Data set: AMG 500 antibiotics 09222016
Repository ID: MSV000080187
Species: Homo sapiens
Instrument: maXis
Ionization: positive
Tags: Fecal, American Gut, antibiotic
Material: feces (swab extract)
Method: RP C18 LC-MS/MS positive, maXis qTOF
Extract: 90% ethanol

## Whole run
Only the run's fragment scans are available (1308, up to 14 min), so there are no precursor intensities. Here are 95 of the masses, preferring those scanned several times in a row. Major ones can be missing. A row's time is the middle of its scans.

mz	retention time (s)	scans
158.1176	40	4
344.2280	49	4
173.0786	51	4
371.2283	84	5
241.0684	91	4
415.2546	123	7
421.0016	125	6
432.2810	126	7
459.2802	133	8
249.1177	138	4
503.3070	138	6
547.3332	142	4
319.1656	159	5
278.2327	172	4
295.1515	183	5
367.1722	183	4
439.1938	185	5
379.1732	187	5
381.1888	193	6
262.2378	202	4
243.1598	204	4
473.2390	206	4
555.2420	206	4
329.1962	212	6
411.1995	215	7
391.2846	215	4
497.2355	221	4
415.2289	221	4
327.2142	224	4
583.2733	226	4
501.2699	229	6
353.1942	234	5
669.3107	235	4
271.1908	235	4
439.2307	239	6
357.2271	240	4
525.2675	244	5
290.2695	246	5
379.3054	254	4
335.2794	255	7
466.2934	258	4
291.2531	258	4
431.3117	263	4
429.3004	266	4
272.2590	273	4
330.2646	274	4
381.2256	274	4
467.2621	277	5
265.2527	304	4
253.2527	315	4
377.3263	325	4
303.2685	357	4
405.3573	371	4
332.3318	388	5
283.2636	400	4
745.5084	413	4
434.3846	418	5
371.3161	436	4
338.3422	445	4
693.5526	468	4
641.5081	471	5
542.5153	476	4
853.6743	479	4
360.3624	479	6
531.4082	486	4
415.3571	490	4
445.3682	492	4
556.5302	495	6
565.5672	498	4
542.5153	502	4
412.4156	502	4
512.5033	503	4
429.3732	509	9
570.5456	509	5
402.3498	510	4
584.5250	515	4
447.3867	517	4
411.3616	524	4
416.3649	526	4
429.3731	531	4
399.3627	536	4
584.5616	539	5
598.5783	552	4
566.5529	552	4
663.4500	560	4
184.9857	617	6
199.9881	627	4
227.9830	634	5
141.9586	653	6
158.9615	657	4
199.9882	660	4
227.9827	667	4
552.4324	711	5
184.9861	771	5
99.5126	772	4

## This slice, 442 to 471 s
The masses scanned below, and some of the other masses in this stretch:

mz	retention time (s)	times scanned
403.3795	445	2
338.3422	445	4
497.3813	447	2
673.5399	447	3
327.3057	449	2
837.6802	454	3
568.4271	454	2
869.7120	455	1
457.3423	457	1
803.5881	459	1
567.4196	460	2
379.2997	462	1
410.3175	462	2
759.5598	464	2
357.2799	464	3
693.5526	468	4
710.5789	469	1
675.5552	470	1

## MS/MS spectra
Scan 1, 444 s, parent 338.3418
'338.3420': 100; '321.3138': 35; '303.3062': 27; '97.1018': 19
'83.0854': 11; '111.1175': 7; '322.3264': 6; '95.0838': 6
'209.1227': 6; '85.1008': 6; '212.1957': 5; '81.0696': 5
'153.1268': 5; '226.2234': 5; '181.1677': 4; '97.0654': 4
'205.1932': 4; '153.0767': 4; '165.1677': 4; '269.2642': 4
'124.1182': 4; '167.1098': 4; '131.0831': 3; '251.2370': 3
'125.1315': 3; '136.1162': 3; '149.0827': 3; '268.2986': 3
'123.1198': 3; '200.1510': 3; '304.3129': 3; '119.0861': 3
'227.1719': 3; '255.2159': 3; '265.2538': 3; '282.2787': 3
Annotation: The ion is C22H44NO+. Estimated probability 0.99.
Annotated peaks: 81.0696 C6H9+ | 83.0854 C6H11+ | 85.1008 C6H13+ | 97.0654 C6H9O+ | 97.1018 C7H13+ | 111.1175 C8H15+ | 119.0861 C9H11+ | 125.1315 C9H17+ | 153.1268 C10H17O+ | 251.2370 C17H31O+ loss of C5H13N | 265.2538 C18H33O+ loss of C4H11N | 268.2986 C18H38N+ loss of C4H6O | 282.2787 C18H36NO+ loss of C4H8 | 303.3062 C22H39+ loss of H2O + NH3 | 321.3138 C22H41O+ loss of NH3 | 338.3420 precursor

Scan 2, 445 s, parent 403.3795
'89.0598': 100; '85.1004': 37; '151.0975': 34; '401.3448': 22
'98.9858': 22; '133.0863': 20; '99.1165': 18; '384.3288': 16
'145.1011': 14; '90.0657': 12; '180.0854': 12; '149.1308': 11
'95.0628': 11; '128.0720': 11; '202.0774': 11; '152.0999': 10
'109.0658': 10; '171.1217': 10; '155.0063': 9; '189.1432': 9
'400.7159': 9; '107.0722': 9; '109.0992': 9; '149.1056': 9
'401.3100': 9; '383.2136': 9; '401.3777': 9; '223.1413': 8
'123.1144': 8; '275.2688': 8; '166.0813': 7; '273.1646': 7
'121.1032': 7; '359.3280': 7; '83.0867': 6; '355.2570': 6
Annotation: C24H51O4+; most likely C24H50O4 as [M+H]+. No structure assigned.

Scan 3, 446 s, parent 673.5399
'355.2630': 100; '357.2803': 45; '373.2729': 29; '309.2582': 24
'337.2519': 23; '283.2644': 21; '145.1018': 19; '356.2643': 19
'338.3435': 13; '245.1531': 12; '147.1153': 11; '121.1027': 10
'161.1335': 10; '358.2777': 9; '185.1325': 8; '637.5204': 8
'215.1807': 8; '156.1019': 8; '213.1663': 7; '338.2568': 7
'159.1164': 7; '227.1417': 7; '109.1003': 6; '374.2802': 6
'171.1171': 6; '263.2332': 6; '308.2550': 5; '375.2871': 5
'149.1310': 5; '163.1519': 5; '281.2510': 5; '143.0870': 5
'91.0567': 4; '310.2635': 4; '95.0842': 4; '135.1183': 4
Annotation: [M+H]+ of C42H72O6; a weak lead is CCCCCCCCC=CCCCCCCCC(=O)OC1CCC2(C)C(C1)CC(O)C1C2CC(O)C2(C)C(C(C)CCC(=O)O)CCC12 or something close to it. Estimated probability 0.69. Likely class: Steroids and steroid derivatives.
Annotated peaks: 109.1003 C8H13+ | 145.1018 C11H13+ | 159.1164 C12H15+ | 171.1171 C13H15+ | 185.1325 C14H17+ | 227.1417 C16H19O+ | 245.1531 C16H21O2+ | 283.2644 C18H35O2+ | 309.2582 C23H33+ | 337.2519 C24H33O+ | 355.2630 C24H35O2+ | 357.2803 C24H37O2+ | 373.2729 C24H37O3+ | 375.2871 C24H39O3+ | 637.5204 C42H69O4+ loss of 2 H2O

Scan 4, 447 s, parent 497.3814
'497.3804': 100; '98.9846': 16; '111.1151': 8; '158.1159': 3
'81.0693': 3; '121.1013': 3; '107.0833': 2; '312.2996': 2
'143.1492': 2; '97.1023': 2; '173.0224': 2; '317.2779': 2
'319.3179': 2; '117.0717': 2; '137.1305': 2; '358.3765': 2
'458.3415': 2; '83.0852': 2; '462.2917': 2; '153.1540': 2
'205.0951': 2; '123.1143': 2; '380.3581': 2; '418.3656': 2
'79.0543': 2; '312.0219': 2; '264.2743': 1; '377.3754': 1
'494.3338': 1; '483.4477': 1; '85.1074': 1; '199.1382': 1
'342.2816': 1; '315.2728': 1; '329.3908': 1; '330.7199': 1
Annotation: Fragments with one fitting formula: 121.1013 C9H13+, 83.0852 C6H11+, 81.0693 C6H9+, 79.0543 C6H7+.

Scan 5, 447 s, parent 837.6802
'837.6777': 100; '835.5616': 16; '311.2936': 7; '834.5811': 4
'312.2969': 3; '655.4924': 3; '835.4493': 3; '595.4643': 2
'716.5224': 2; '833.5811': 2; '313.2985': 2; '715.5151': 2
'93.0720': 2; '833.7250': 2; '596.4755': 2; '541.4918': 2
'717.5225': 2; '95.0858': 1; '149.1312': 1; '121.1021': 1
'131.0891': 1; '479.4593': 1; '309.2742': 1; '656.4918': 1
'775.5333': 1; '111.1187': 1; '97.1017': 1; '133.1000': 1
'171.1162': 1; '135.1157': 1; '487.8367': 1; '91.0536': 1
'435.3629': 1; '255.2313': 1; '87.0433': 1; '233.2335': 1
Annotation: Fragments with one fitting formula: 171.1162 C13H15+, 97.1017 C7H13+, 95.0858 C7H11+, 91.0536 C7H7+, 87.0433 C4H7O2+.

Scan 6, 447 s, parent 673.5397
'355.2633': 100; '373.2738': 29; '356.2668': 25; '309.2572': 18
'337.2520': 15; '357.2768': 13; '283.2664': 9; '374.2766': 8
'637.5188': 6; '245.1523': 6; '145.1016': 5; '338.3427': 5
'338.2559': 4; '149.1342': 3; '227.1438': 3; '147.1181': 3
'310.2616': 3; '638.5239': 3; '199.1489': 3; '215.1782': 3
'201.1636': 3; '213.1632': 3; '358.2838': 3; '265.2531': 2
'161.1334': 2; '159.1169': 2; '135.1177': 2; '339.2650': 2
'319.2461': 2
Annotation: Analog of *OC1CCC2(C)C(C1)CC(O)C1C2CC(O)C2(C)C(C(C)CCC(=O)O)CCC12 with * = one 12:1 acyl chain; mass difference +84.0939, +C6H12. Formula C42H72O6, [M+H]+. Suggests C6H12 more (longer chain). The formula is firmer than the structure.
Annotated peaks: 145.1016 C11H13+ | 159.1169 C12H15+ | 199.1489 C15H19+ | 201.1636 C15H21+ | 213.1632 C16H21+ | 215.1782 C16H23+ | 227.1438 C16H19O+ | 245.1523 C16H21O2+ | 265.2531 C18H33O+ | 309.2572 C23H33+ | 319.2461 C17H35O5+ | 337.2520 C24H33O+ | 355.2633 C24H35O2+ | 357.2768 C24H37O2+ | 373.2738 C24H37O3+ | 637.5188 C42H69O4+ loss of 2 H2O

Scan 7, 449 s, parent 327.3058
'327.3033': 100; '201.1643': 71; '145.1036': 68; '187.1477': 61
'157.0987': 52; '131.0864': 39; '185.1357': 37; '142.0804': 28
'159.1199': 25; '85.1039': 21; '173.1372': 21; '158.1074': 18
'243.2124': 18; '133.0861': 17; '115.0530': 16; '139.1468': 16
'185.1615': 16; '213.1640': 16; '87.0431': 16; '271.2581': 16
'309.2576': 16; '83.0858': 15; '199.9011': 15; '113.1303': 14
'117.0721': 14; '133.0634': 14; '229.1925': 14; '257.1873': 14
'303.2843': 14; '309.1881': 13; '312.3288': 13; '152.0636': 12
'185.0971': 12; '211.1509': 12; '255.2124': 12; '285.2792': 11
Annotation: Tentative composition C24H39+. A better scan would help confirm this. Some main peaks are unassigned, so the spectrum may be mixed.

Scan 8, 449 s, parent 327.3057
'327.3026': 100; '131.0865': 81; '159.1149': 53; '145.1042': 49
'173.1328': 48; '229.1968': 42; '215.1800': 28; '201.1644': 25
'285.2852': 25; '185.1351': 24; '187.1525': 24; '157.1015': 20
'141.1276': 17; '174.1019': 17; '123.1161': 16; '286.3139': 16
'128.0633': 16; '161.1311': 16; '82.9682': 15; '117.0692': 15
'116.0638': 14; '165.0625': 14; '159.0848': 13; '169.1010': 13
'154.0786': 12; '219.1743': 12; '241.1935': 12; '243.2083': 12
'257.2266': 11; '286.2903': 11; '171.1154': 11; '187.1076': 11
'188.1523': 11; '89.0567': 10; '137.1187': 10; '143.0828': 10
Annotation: Tentative composition C24H39+. A better scan would help confirm this.

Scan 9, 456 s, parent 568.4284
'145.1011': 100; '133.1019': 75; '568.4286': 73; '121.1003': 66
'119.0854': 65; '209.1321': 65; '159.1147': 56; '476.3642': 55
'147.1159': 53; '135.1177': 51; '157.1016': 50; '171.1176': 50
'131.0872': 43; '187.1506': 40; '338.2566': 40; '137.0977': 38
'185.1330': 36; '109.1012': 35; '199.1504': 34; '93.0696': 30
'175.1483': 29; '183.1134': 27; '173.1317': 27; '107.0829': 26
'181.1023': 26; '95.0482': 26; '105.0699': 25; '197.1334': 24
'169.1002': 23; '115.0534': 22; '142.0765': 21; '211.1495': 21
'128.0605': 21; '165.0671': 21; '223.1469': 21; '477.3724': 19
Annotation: Fragments with one fitting formula: 173.1317 C13H17+, 171.1176 C13H15+, 157.1016 C12H13+, 147.1159 C11H15+, 145.1011 C11H13+, 135.1177 C10H15+, 133.1019 C10H13+, 121.1003 C9H13+, 119.0854 C9H11+, 115.0534 C9H7+, 109.1012 C8H13+, 105.0699 C8H9+, 93.0696 C7H9+.

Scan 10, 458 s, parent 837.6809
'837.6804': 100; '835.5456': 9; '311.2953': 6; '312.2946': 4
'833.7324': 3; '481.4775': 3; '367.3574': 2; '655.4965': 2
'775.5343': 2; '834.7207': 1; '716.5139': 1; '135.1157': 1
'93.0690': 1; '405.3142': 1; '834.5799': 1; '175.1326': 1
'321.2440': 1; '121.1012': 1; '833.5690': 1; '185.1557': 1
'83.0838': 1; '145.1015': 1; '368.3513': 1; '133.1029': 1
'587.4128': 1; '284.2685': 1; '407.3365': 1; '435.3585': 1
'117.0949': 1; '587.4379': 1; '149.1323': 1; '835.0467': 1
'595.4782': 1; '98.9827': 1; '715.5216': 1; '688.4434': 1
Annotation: Fragments with one fitting formula: 149.1323 C11H17+, 145.1015 C11H13+, 121.1012 C9H13+, 93.0690 C7H9+.

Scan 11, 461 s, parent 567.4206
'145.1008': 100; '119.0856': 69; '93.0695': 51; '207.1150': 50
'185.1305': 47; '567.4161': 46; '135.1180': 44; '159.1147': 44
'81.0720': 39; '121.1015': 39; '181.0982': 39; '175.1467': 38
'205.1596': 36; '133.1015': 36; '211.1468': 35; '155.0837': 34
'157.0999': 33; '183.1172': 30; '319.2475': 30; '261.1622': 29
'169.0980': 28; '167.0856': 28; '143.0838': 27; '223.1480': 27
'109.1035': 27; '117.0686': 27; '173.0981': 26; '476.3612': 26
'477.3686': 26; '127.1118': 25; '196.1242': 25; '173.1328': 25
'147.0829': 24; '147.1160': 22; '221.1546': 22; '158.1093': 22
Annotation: The ion is C40H55O2+. A better scan would help confirm this.

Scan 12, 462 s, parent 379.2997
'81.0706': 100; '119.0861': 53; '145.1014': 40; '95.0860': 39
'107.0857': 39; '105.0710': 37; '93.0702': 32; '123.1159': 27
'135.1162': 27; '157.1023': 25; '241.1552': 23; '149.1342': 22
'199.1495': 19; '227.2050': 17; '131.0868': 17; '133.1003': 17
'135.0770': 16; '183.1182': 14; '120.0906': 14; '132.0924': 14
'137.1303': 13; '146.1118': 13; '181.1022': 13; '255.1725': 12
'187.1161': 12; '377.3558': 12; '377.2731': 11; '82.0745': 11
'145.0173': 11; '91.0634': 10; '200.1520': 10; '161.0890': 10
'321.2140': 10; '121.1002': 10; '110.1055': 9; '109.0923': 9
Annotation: Candidate ion formulas, none certain: C27H39O+, score 0.77. Under C27H39O+: fragments: 255.1725 C18H23O+, 145.1014 C11H13+, 135.1162 C10H15+, 133.1003 C10H13+, 123.1159 C9H15+, 121.1002 C9H13+, 119.0861 C9H11+, 107.0857 C8H11+, 95.0860 C7H11+, 93.0702 C7H9+, 81.0706 C6H9+.

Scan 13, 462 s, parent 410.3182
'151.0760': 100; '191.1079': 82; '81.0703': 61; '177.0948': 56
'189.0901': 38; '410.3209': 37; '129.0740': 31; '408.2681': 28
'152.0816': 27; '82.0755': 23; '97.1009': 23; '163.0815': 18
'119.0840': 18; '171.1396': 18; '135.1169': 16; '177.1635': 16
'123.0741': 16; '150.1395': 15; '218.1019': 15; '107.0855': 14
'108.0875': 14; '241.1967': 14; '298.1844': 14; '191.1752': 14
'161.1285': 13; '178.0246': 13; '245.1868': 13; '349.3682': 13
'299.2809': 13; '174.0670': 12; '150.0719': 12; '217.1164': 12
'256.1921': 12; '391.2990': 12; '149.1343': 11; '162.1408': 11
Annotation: Fragments with one fitting formula: 151.0760 C9H11O2+, 135.1169 C10H15+, 107.0855 C8H11+, 97.1009 C7H13+, 81.0703 C6H9+.

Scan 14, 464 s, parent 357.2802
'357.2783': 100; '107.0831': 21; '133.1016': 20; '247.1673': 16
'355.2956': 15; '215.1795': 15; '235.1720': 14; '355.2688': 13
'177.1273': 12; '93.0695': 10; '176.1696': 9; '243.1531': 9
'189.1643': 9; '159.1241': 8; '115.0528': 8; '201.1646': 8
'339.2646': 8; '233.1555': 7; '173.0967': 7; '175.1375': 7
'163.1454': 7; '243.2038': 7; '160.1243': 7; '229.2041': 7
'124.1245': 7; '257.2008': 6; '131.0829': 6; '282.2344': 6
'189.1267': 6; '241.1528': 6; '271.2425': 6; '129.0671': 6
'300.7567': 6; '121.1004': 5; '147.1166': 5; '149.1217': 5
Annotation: The ion is C24H37O2+. A better scan would help confirm this.

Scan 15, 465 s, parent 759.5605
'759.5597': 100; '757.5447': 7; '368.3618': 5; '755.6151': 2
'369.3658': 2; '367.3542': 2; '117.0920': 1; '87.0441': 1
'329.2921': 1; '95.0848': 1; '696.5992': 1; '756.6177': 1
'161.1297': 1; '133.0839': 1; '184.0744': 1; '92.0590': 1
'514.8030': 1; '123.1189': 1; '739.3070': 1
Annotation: Tentative composition C40H80NaO11+. Another ion of the same compound would help confirm this.

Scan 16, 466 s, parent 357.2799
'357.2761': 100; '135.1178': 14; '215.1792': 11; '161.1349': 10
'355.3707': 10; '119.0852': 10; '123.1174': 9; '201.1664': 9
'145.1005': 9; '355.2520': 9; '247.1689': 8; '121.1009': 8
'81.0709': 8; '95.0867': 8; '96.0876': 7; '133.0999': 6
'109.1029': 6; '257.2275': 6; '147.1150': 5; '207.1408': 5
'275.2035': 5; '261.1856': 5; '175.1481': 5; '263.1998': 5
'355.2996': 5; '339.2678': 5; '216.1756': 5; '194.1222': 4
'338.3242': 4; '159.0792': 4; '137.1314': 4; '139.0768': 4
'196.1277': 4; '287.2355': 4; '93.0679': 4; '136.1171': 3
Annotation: The ion is C24H37O2+.

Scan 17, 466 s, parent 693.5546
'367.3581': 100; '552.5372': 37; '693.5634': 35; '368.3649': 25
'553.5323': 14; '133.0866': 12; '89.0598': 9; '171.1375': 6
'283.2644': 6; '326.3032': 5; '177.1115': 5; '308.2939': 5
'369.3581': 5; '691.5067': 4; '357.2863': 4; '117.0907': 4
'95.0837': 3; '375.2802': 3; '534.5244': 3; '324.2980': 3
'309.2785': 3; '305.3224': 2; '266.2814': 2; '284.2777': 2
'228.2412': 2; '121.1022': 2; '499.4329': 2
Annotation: [M+H]+ of C38H76O10; a weak lead is CCCCCCCCCCCCCCCCCCCCCC(=O)OCCOCCOCCOCCOCCOCCOCCOCCO or something close to it. Estimated probability 0.63.
Annotated peaks: 171.1375 C10H19O2+ | 283.2644 C18H35O2+ | 367.3581 C24H47O2+

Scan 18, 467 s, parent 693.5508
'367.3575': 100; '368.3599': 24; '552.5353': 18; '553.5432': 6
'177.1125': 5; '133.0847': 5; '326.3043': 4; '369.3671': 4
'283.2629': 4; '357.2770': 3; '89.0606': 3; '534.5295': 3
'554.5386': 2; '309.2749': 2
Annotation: [M+H]+ of C38H76O10; a weak lead is CCCCCCCCCCCCCCCCCCCCCC(=O)OCCOCCOCCOCCOCCOCCOCCOCCO or something close to it. Estimated probability 0.64.
Annotated peaks: 367.3575 C24H47O2+

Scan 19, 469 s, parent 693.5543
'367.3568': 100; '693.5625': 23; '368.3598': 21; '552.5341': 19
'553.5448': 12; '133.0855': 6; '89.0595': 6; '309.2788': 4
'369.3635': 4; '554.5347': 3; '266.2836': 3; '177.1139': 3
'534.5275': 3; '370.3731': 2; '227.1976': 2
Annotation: [M+H]+ of C38H76O10; a weak lead is CCCCCCCCCCCCCCCCCCCCCC(=O)OCCOCCOCCOCCOCCOCCOCCOCCO or something close to it. Estimated probability 0.64.
Annotated peaks: 367.3568 C24H47O2+

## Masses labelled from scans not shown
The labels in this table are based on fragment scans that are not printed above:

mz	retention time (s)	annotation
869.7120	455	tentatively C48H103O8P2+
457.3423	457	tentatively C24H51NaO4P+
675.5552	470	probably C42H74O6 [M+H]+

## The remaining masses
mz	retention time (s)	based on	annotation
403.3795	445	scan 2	probably C24H50O4 [M+H]+
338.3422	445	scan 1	C22H44NO+
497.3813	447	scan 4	unknown
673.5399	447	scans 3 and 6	tentatively CCCCCCCCC=CCCCCCCCC(=O)OC1CCC2(C)C(C1)CC(O)C1C2CC(O)C2(C)C(C(C)CCC(=O)O)CCC12 or an isomer, C42H72O6 [M+H]+
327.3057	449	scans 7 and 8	tentatively C24H39+ (the spectrum may be mixed)
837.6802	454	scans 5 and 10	unknown
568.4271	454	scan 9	unknown
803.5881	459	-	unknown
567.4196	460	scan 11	probably C40H55O2+
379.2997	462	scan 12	unknown
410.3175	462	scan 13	unknown
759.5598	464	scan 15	tentatively C40H80NaO11+
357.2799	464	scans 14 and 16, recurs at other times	probably C24H37O2+ (perhaps background, or a peak's tail)
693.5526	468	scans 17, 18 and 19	tentatively CCCCCCCCCCCCCCCCCCCCCC(=O)OCCOCCOCCOCCOCCOCCOCCOCCO or an isomer, C38H76O10 [M+H]+, usually a lab contaminant
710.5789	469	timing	probably [M+NH4]+ of the molecule that gives 693.5526 (C38H76O10), usually a lab contaminant

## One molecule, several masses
- At 468 s, 2 masses probably come from one molecule, tentatively CCCCCCCCCCCCCCCCCCCCCC(=O)OCCOCCOCCOCCOCCOCCOCCOCCO or an isomer (C38H76O10), usually a lab contaminant: 693.5526 [M+H]+ and 710.5789 [M+NH4]+.